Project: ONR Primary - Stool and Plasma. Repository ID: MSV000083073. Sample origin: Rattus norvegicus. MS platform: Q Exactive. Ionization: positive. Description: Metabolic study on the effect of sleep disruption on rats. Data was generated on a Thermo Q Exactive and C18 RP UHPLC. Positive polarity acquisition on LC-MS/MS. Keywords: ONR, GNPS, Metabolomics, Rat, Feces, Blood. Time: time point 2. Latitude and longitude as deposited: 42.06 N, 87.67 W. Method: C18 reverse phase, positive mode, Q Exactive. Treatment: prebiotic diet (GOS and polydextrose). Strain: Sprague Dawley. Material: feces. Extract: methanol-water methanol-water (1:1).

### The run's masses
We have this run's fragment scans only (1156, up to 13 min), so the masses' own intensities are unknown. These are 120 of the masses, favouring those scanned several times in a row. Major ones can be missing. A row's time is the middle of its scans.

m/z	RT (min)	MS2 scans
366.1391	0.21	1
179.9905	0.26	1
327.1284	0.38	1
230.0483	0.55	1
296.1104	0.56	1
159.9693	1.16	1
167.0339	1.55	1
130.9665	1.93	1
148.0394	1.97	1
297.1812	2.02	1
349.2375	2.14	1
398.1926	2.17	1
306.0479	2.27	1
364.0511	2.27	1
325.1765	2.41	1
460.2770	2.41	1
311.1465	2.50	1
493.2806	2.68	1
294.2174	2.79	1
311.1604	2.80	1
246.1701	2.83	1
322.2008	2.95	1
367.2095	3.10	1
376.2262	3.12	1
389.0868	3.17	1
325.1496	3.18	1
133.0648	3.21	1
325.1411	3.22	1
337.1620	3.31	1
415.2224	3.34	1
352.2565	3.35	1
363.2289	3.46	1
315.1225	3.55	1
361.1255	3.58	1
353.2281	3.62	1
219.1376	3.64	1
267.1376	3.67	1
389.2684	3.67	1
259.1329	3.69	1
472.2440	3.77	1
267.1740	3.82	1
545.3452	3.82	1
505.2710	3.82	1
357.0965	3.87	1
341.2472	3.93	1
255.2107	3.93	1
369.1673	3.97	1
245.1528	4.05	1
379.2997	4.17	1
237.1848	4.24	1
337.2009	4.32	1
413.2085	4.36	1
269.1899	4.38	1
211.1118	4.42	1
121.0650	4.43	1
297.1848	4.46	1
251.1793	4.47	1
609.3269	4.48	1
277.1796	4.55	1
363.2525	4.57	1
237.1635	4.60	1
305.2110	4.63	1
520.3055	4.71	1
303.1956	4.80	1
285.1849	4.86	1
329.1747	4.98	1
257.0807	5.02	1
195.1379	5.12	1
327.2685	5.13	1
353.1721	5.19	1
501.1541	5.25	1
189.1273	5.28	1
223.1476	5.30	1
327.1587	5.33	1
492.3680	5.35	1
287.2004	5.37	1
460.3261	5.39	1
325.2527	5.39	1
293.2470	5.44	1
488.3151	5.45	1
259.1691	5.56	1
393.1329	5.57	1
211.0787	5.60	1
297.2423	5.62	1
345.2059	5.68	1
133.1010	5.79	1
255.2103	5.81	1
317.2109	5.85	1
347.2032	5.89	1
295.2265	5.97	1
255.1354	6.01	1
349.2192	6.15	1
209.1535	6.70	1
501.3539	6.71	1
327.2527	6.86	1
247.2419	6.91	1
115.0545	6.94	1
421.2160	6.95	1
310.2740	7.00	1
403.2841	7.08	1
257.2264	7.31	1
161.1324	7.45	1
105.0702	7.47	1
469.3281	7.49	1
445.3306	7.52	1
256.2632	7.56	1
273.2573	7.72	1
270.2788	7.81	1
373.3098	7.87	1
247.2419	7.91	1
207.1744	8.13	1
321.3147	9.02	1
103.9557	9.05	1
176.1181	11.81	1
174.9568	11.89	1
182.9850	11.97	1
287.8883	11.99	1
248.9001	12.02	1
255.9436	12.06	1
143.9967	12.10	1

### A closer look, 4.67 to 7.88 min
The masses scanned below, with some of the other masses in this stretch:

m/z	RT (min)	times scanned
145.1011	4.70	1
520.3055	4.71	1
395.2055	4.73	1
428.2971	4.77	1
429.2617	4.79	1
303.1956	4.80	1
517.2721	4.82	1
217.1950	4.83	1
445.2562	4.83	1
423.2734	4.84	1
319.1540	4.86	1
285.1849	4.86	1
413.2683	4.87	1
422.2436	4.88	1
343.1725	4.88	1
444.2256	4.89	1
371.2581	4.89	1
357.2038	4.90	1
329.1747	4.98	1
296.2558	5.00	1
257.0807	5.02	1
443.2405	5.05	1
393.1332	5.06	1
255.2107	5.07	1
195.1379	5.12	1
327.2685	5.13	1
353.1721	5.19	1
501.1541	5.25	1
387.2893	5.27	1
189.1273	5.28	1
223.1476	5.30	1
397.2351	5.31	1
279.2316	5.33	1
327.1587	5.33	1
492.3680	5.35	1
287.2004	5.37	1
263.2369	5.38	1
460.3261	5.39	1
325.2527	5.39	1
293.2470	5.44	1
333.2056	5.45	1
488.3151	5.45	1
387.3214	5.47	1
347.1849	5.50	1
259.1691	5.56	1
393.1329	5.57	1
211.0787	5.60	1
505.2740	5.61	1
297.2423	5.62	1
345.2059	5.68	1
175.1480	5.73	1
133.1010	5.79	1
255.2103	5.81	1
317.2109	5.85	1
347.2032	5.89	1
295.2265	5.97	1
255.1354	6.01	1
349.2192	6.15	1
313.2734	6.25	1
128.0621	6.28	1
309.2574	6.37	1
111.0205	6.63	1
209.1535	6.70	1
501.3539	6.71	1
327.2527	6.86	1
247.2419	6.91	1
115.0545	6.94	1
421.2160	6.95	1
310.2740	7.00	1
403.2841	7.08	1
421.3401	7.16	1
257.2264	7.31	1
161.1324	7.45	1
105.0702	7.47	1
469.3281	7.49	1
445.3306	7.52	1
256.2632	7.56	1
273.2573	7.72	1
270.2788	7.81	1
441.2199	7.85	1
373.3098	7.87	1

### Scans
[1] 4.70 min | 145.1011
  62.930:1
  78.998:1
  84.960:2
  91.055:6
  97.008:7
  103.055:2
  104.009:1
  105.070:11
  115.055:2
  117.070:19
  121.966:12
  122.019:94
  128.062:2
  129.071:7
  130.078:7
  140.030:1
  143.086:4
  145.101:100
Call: Composition C11H13+; not identified further.

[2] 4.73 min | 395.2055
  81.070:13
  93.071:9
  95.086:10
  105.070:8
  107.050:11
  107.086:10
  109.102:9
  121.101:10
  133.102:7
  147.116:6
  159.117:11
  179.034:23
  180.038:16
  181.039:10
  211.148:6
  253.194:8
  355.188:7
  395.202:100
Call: Low-mass fragments fit 159.117 C12H15+, 133.102 C10H13+, 121.101 C9H13+, 109.102 C8H13+, 107.086 C8H11+, 107.050 C7H7O+, 105.070 C8H9+, 95.086 C7H11+, 93.071 C7H9+, 81.070 C6H9+.

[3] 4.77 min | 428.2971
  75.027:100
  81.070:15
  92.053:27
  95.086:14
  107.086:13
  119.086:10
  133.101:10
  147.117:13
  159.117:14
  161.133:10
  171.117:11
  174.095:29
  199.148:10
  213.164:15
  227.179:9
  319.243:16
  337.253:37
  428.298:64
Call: Ion formula probably C27H42NOS+. (p = 0.51).
Peaks:
- 428.298 precursor
- 337.253 C24H33O+
- 319.243 C24H31+
- 213.164 C16H21+
- 199.148 C15H19+
- 174.095 C8H16NOS+
- 171.117 C13H15+
- 161.133 C12H17+
- 159.117 C12H15+
- 147.117 C11H15+
- 133.101 C10H13+
- 119.086 C9H11+
- 107.086 C8H11+
- 95.086 C7H11+
- 92.053 C3H10NS+
- 81.070 C6H9+
- 75.027 C3H7S+
Candidates for C27H45NO3S [M+H-2H2O]+, with the chance of each:
- CSCCNC(=O)CCC(C)C1CCC2C3C=CC4CC(O)CCC4(C)C3CC(O)C12C (in silico) (0.19)
- none of these (0.81)

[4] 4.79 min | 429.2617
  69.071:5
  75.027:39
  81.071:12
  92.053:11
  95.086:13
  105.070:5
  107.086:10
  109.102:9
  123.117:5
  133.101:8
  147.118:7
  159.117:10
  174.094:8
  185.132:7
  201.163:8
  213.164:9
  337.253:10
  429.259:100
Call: Likely formula C24H38O5 ([M+Na]+, ion C24H38NaO5+). (p = 0.93).
Peaks:
- 429.259 precursor
- 337.253 C24H33O+
- 213.164 C16H21+
- 201.163 C15H21+
- 185.132 C14H17+
- 159.117 C12H15+
- 147.118 C11H15+
- 133.101 C10H13+
- 123.117 C9H15+
- 109.102 C8H13+
- 107.086 C8H11+
- 105.070 C8H9+
- 95.086 C7H11+
- 81.071 C6H9+
- 69.071 C5H9+
Candidates for C24H38O5 [M+Na]+, with the chance of each:
- 3-Dehydrocholic acid, CC(CCC(=O)O)C1CCC2C3C(O)CC4CC(=O)CCC4(C)C3CC(O)C12C (0.24)
- none of these (0.76)

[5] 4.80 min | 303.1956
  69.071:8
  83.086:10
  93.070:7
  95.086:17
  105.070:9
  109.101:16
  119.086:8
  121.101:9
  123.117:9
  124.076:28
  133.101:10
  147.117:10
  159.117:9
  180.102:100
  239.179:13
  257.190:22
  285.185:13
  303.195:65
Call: Composition C19H27O3+; not identified further. This scan alone may not settle the call.

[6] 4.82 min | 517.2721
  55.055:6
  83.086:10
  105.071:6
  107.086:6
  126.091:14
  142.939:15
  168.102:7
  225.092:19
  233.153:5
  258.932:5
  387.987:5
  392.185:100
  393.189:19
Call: Low-mass fragments fit 126.091 C7H12NO+, 107.086 C8H11+, 105.071 C8H9+, 83.086 C6H11+.

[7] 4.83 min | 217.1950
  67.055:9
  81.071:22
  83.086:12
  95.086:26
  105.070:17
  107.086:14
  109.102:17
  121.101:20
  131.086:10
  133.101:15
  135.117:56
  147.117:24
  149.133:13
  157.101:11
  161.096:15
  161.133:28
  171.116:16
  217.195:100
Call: Composition C16H25+; not identified further. This scan alone may not settle the call. (p = 0.98).
Peaks:
- 217.195 precursor
- 161.133 C12H17+
- 149.133 C11H17+
- 147.117 C11H15+
- 135.117 C10H15+
- 133.101 C10H13+
- 131.086 C10H11+
- 121.101 C9H13+
- 109.102 C8H13+
- 107.086 C8H11+
- 105.070 C8H9+
- 95.086 C7H11+
- 83.086 C6H11+
- 81.071 C6H9+
- 67.055 C5H7+

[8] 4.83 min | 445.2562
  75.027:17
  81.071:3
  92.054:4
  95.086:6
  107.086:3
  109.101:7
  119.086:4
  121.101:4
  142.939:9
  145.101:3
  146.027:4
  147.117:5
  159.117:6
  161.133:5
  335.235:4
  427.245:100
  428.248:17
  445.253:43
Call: Likely formula C24H38O6 ([M+Na]+, ion C24H38NaO6+). (p = 0.89).
Peaks:
- 445.253 precursor
- 427.245 C24H36NaO5+
- 161.133 C12H17+
- 159.117 C12H15+
- 147.117 C11H15+
- 121.101 C9H13+
- 109.101 C8H13+
- 95.086 C7H11+

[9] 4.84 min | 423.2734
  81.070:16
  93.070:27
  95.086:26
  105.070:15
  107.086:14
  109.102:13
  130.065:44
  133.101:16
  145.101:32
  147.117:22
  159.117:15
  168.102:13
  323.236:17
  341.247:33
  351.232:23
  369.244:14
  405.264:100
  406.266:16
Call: Appears at about the same time as scan 8, and together they fit one molecule, C24H38O6, as [M+Na]+ there and [M+H]+ here. That would make the ion C24H39O6+.
Peaks:
- 405.264 C24H37O5+
- 369.244 C24H33O3+
- 351.232 C24H31O2+
- 341.247 C23H33O2+
- 159.117 C12H15+
- 147.117 C11H15+
- 145.101 C11H13+
- 133.101 C10H13+
- 109.102 C8H13+
- 107.086 C8H11+
- 105.070 C8H9+
- 95.086 C7H11+
- 93.070 C7H9+
- 81.070 C6H9+

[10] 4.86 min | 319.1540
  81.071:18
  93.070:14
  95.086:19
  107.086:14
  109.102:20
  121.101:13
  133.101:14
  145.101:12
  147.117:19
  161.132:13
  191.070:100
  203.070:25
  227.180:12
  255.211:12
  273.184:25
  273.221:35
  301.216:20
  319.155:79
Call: Likely formula C18H22O5 ([M+H]+, ion C18H23O5+). (p = 0.75).
Peaks:
- 319.155 precursor
- 203.070 C12H11O3+
- 191.070 C11H11O3+
- 161.132 C12H17+
- 147.117 C11H15+
- 145.101 C11H13+
- 133.101 C10H13+
- 121.101 C9H13+
- 109.102 C8H13+
- 107.086 C8H11+
- 95.086 C7H11+
- 93.070 C7H9+
- 81.071 C6H9+

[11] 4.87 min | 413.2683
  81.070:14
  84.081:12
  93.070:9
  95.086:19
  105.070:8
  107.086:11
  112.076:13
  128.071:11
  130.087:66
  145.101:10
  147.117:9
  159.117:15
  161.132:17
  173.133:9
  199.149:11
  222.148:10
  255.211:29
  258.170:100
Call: Low-mass fragments fit 173.133 C13H17+, 161.132 C12H17+, 159.117 C12H15+, 147.117 C11H15+, 145.101 C11H13+, 130.087 C6H12NO2+, 128.071 C6H10NO2+, 112.076 C6H10NO+, 107.086 C8H11+, 105.070 C8H9+, 95.086 C7H11+, 93.070 C7H9+, 84.081 C5H10N+, 81.070 C6H9+.

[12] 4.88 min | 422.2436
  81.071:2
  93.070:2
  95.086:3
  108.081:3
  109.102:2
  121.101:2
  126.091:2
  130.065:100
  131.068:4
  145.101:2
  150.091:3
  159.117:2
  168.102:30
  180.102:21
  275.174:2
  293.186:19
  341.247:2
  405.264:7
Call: Likely formula C25H31N3O3 ([M+H]+, ion C25H32N3O3+). (p = 0.89).
Peaks:
- 293.186 C16H25N2O3+
- 180.102 C10H14NO2+
- 168.102 C9H14NO2+
- 130.065 C9H8N+

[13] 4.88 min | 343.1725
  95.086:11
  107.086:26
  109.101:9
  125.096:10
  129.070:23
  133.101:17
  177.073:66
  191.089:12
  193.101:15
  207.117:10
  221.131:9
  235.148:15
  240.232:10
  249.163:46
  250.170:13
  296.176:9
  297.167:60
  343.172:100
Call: Ion formula probably C21H27O2S+. (p = 0.58).
Peaks:
- 343.172 precursor
- 297.167 C20H25S+
- 235.148 C18H19+
- 207.117 C16H15+
- 193.101 C15H13+
- 191.089 C12H15S+
- 177.073 C11H13S+
- 133.101 C10H13+
- 129.070 C10H9+
- 125.096 C8H13O+
- 109.101 C8H13+
- 107.086 C8H11+
- 95.086 C7H11+

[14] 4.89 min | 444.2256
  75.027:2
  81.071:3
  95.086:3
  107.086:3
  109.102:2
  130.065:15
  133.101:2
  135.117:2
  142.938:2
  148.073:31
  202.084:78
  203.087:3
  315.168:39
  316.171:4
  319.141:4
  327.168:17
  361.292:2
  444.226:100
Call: Appears at about the same time as scan 12, and the two masses fit one molecule, C25H31N3O3, as [M+H]+ there and [M+Na]+ here. So this ion is probably C25H31N3NaO3+.
Peaks:
- 444.226 precursor
- 327.168 C17H24N2NaO3+
- 319.141 C18H20N2NaO2+
- 315.168 C16H24N2NaO3+
- 202.084 C10H13NNaO2+
- 148.073 C7H11NNaO+
- 130.065 C9H8N+
- 107.086 C8H11+
- 95.086 C7H11+
- 81.071 C6H9+

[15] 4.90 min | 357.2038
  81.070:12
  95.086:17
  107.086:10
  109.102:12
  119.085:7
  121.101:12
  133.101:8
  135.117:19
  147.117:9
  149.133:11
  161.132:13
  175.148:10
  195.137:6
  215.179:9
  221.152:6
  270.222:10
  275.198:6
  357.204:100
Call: Likely formula C20H30O4 ([M+Na]+, ion C20H30NaO4+). (p = 0.77).
Peaks:
- 357.204 precursor
- 275.198 C16H28NaO2+
- 221.152 C12H22NaO2+
- 215.179 C16H23+
- 195.137 C12H19O2+
- 175.148 C13H19+
- 161.132 C12H17+
- 149.133 C11H17+
- 147.117 C11H15+
- 135.117 C10H15+
- 133.101 C10H13+
- 121.101 C9H13+
- 119.085 C9H11+
- 109.102 C8H13+
- 107.086 C8H11+
- 95.086 C7H11+
- 81.070 C6H9+

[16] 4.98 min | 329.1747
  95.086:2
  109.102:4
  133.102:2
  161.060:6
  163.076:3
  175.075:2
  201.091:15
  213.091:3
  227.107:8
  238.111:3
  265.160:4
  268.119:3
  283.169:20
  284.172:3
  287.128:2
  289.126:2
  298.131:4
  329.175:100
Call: Composition C20H25O4+; not identified further. This scan alone may not settle the call. (p = 0.96).
Peaks:
- 329.175 precursor
- 287.128 C17H19O4+
- 283.169 C19H23O2+
- 265.160 C19H21O+
- 227.107 C15H15O2+
- 213.091 C14H13O2+
- 201.091 C13H13O2+
- 175.075 C11H11O2+
- 163.076 C10H11O2+
- 161.060 C10H9O2+
- 133.102 C10H13+
- 109.102 C8H13+
- 95.086 C7H11+

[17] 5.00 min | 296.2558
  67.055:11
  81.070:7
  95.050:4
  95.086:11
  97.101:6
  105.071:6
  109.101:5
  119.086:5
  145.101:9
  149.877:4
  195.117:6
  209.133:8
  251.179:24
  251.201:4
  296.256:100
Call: Composition C16H35NNaO2+; not identified further. This ion alone may not settle the call.

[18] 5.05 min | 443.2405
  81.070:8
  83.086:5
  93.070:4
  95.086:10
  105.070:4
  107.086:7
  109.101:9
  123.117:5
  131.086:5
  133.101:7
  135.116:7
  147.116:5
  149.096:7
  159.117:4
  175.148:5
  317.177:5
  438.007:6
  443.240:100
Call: Ion formula probably C24H36NaO6+. (p = 0.61).
Peaks:
- 443.240 precursor
- 175.148 C13H19+
- 159.117 C12H15+
- 149.096 C10H13O+
- 135.116 C10H15+
- 133.101 C10H13+
- 131.086 C10H11+
- 123.117 C9H15+
- 109.101 C8H13+
- 107.086 C8H11+
- 105.070 C8H9+
- 95.086 C7H11+
- 93.070 C7H9+
- 83.086 C6H11+
- 81.070 C6H9+

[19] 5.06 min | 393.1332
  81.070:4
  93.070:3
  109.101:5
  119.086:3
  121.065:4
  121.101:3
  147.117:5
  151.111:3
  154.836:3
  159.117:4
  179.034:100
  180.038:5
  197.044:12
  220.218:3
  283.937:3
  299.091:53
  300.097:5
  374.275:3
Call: Likely formula C23H20O6 ([M+H]+, ion C23H21O6+). (p = 0.86). Class: Diarylheptanoids.
Peaks:
- 197.044 C9H9O5+
- 179.034 C9H7O4+
- 159.117 C12H15+
- 147.117 C11H15+
- 109.101 C8H13+
- 81.070 C6H9+
Candidates for C23H20O6 [M+H]+, with the chance of each:
- COc1cc(O)c(Cc2ccccc2O)c(O)c1C(=O)C=Cc1ccc(O)cc1 (0.07)
- COc1cc(O)c(Cc2ccccc2O)c2c1C(=O)CC(c1ccc(O)cc1)O2 (in silico) (0.04)
- Methylphelligrin B, COc1cc(O)c2c(c1Cc1ccccc1O)OC(c1ccc(O)cc1)CC2=O (0.04)
- none of these (0.85)

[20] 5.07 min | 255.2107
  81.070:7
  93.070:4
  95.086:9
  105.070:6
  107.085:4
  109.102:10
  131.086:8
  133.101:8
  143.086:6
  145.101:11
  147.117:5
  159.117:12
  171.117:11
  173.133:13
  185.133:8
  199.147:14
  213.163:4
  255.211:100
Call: Composition C19H27+; not identified further. (p = 1.00).
Peaks:
- 255.211 precursor
- 213.163 C16H21+
- 185.133 C14H17+
- 173.133 C13H17+
- 171.117 C13H15+
- 159.117 C12H15+
- 147.117 C11H15+
- 145.101 C11H13+
- 143.086 C11H11+
- 133.101 C10H13+
- 131.086 C10H11+
- 109.102 C8H13+
- 107.085 C8H11+
- 105.070 C8H9+
- 95.086 C7H11+
- 93.070 C7H9+
- 81.070 C6H9+

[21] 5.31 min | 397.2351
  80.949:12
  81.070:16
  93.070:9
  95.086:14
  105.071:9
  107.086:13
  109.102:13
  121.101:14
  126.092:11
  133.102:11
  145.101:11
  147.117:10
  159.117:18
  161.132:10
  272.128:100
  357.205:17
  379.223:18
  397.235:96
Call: Ion formula probably C23H34NaO4+. This ion alone may not settle the call. (p = 0.73).
Peaks:
- 397.235 precursor
- 357.205 C20H30NaO4+
- 161.132 C12H17+
- 159.117 C12H15+
- 147.117 C11H15+
- 145.101 C11H13+
- 133.102 C10H13+
- 121.101 C9H13+
- 109.102 C8H13+
- 107.086 C8H11+
- 105.071 C8H9+
- 95.086 C7H11+
- 93.070 C7H9+
- 81.070 C6H9+

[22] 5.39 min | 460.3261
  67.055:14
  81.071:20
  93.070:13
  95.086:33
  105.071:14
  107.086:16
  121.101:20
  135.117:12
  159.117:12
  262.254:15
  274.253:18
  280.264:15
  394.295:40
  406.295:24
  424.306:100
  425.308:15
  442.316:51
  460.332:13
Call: Composition C24H46NO7+; not identified further. (p = 0.96).
Peaks:
- 460.332 precursor
- 442.316 C24H44NO6+
- 424.306 C24H42NO5+
- 406.295 C24H40NO4+
- 394.295 C23H40NO4+
- 280.264 C18H34NO+
- 262.254 C18H32N+
- 159.117 C12H15+
- 135.117 C10H15+
- 121.101 C9H13+
- 107.086 C8H11+
- 105.071 C8H9+
- 95.086 C7H11+
- 93.070 C7H9+
- 81.071 C6H9+
- 67.055 C5H7+

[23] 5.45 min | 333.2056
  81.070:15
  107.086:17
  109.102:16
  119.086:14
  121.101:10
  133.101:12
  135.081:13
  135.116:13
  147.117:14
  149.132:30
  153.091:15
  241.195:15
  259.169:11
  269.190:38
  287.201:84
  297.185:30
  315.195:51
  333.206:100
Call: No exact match. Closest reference: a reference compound, C=CC1(C)CC(O)C2(CCC3C(C)(C(=O)O)CCCC3(C)C2=O)C1 ([M+H]+ 335.2217), shifted by -2.0157 (-H2). So [M+H]+ of C20H28O4. The link is tentative.
Peaks:
- 333.206 precursor
- 315.195 C20H27O3+
- 297.185 C20H25O2+
- 287.201 C19H27O2+
- 269.190 C19H25O+
- 241.195 C18H25+
- 149.132 C11H17+
- 147.117 C11H15+
- 135.116 C10H15+
- 133.101 C10H13+
- 121.101 C9H13+
- 119.086 C9H11+
- 109.102 C8H13+
- 107.086 C8H11+

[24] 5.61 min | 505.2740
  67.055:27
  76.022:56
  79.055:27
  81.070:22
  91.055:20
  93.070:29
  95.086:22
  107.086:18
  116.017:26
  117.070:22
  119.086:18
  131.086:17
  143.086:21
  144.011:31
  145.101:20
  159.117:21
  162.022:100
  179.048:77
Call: Ion formula probably C27H41N2O5S+. (p = 0.64).
Peaks:
- 179.048 C5H11N2O3S+
- 162.022 C5H8NO3S+
- 159.117 C12H15+
- 145.101 C11H13+
- 144.011 C5H6NO2S+
- 143.086 C11H11+
- 131.086 C10H11+
- 119.086 C9H11+
- 117.070 C9H9+
- 116.017 C4H6NOS+
- 107.086 C8H11+
- 95.086 C7H11+
- 93.070 C7H9+
- 91.055 C7H7+
- 81.070 C6H9+
- 79.055 C6H7+
- 76.022 C2H6NS+
- 67.055 C5H7+

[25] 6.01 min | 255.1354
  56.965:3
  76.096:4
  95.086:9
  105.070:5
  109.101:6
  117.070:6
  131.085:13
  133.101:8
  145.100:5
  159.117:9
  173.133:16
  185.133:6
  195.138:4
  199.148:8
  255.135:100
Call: Composition C15H20NaO2+; not identified further. This ion alone may not settle the call. (p = 0.95).
Peaks:
- 255.135 precursor
- 195.138 C12H19O2+
- 185.133 C14H17+
- 173.133 C13H17+
- 159.117 C12H15+
- 145.100 C11H13+
- 133.101 C10H13+
- 131.085 C10H11+
- 117.070 C9H9+
- 109.101 C8H13+
- 105.070 C8H9+
- 95.086 C7H11+

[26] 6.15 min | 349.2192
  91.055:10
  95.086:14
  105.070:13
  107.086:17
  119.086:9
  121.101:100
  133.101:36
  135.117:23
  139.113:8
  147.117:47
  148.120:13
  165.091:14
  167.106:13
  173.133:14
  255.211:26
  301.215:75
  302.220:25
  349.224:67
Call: Neutral losses: CH4S to 301.215. Low-mass fragments fit 173.133 C13H17+, 165.091 C10H13O2+, 147.117 C11H15+, 135.117 C10H15+, 133.101 C10H13+, 121.101 C9H13+, 119.086 C9H11+, 107.086 C8H11+, 105.070 C8H9+, 95.086 C7H11+, 91.055 C7H7+.

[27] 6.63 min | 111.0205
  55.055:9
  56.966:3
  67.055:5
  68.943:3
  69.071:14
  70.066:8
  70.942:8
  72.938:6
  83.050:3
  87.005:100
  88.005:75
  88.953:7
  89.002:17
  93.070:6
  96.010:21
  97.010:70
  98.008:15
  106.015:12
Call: No confident match or formula.

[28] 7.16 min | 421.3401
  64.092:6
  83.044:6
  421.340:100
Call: Composition C23H46N2NaO3+; not identified further. This ion alone may not settle the call.

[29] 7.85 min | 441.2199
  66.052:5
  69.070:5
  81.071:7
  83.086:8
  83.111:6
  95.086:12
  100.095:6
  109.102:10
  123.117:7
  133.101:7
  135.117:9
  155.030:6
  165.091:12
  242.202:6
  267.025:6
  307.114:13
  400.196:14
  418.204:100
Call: Low-mass fragments fit 135.117 C10H15+, 123.117 C9H15+, 109.102 C8H13+, 95.086 C7H11+, 83.086 C6H11+, 81.071 C6H9+, 69.070 C5H9+.

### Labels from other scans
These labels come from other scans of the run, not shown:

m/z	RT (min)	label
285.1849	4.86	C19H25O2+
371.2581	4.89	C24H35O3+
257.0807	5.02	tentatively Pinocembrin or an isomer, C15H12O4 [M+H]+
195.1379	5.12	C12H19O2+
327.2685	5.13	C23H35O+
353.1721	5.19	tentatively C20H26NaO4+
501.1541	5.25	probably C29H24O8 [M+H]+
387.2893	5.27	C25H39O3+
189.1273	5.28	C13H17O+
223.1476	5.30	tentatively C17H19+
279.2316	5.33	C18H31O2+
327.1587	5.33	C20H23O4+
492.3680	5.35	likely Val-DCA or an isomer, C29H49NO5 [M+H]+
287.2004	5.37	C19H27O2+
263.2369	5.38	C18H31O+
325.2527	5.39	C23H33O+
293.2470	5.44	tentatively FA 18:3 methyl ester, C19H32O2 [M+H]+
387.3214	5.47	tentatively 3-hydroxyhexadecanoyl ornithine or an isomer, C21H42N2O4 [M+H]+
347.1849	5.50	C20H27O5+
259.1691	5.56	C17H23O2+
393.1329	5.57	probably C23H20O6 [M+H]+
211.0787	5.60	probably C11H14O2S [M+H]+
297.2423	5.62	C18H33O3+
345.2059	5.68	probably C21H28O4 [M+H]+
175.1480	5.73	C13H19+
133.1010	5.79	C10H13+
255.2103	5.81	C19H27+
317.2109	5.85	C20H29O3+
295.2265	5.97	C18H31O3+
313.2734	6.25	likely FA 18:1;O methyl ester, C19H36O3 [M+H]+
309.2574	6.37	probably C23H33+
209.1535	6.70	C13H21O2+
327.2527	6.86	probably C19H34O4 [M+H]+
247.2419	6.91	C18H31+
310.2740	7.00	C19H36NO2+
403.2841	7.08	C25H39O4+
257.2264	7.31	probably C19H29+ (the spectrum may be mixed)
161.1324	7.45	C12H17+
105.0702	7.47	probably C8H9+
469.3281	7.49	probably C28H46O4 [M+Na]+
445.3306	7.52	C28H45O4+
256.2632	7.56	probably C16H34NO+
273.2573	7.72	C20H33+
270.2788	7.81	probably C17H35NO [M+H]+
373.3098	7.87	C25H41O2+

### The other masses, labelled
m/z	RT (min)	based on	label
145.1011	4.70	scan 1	probably C11H13+
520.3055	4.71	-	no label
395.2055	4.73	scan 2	no label
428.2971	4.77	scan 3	tentatively C27H42NOS+
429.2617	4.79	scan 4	probably C24H38O5 [M+Na]+
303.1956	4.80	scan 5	probably C19H27O3+
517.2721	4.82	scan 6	no label
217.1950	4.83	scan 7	probably C16H25+
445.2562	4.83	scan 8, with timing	probably [M+Na]+ of the molecule that gives 423.2734 (C24H38O6)
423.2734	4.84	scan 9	probably C24H38O6 [M+H]+
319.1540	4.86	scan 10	probably C18H22O5 [M+H]+
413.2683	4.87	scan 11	no label
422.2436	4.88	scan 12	probably C25H31N3O3 [M+H]+
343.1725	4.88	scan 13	tentatively C21H27O2S+
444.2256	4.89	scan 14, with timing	probably [M+Na]+ of the molecule that gives 422.2436 (C25H31N3O3)
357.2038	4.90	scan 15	probably C20H30O4 [M+Na]+
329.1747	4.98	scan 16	probably C20H25O4+
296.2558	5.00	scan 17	probably C16H35NNaO2+
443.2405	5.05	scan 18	tentatively C24H36NaO6+
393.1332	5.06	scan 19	probably C23H20O6 [M+H]+
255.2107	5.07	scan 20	C19H27+
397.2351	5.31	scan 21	tentatively C23H34NaO4+
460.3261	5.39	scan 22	C24H46NO7+
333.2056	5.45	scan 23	probably C20H28O4 [M+H]+
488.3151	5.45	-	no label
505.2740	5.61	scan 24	tentatively C27H41N2O5S+
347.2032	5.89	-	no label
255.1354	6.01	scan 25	probably C15H20NaO2+
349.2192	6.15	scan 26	no label
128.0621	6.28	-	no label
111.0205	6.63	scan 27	no label
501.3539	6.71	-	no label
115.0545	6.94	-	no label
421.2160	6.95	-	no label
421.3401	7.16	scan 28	probably C23H46N2NaO3+
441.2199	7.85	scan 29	no label

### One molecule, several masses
- At 4.84 min, 2 masses probably come from one molecule, C24H38O6: 423.2734 [M+H]+ and 445.2562 [M+Na]+.
- At 4.88 min, 2 masses probably come from one molecule, C25H31N3O3: 422.2436 [M+H]+ and 444.2256 [M+Na]+.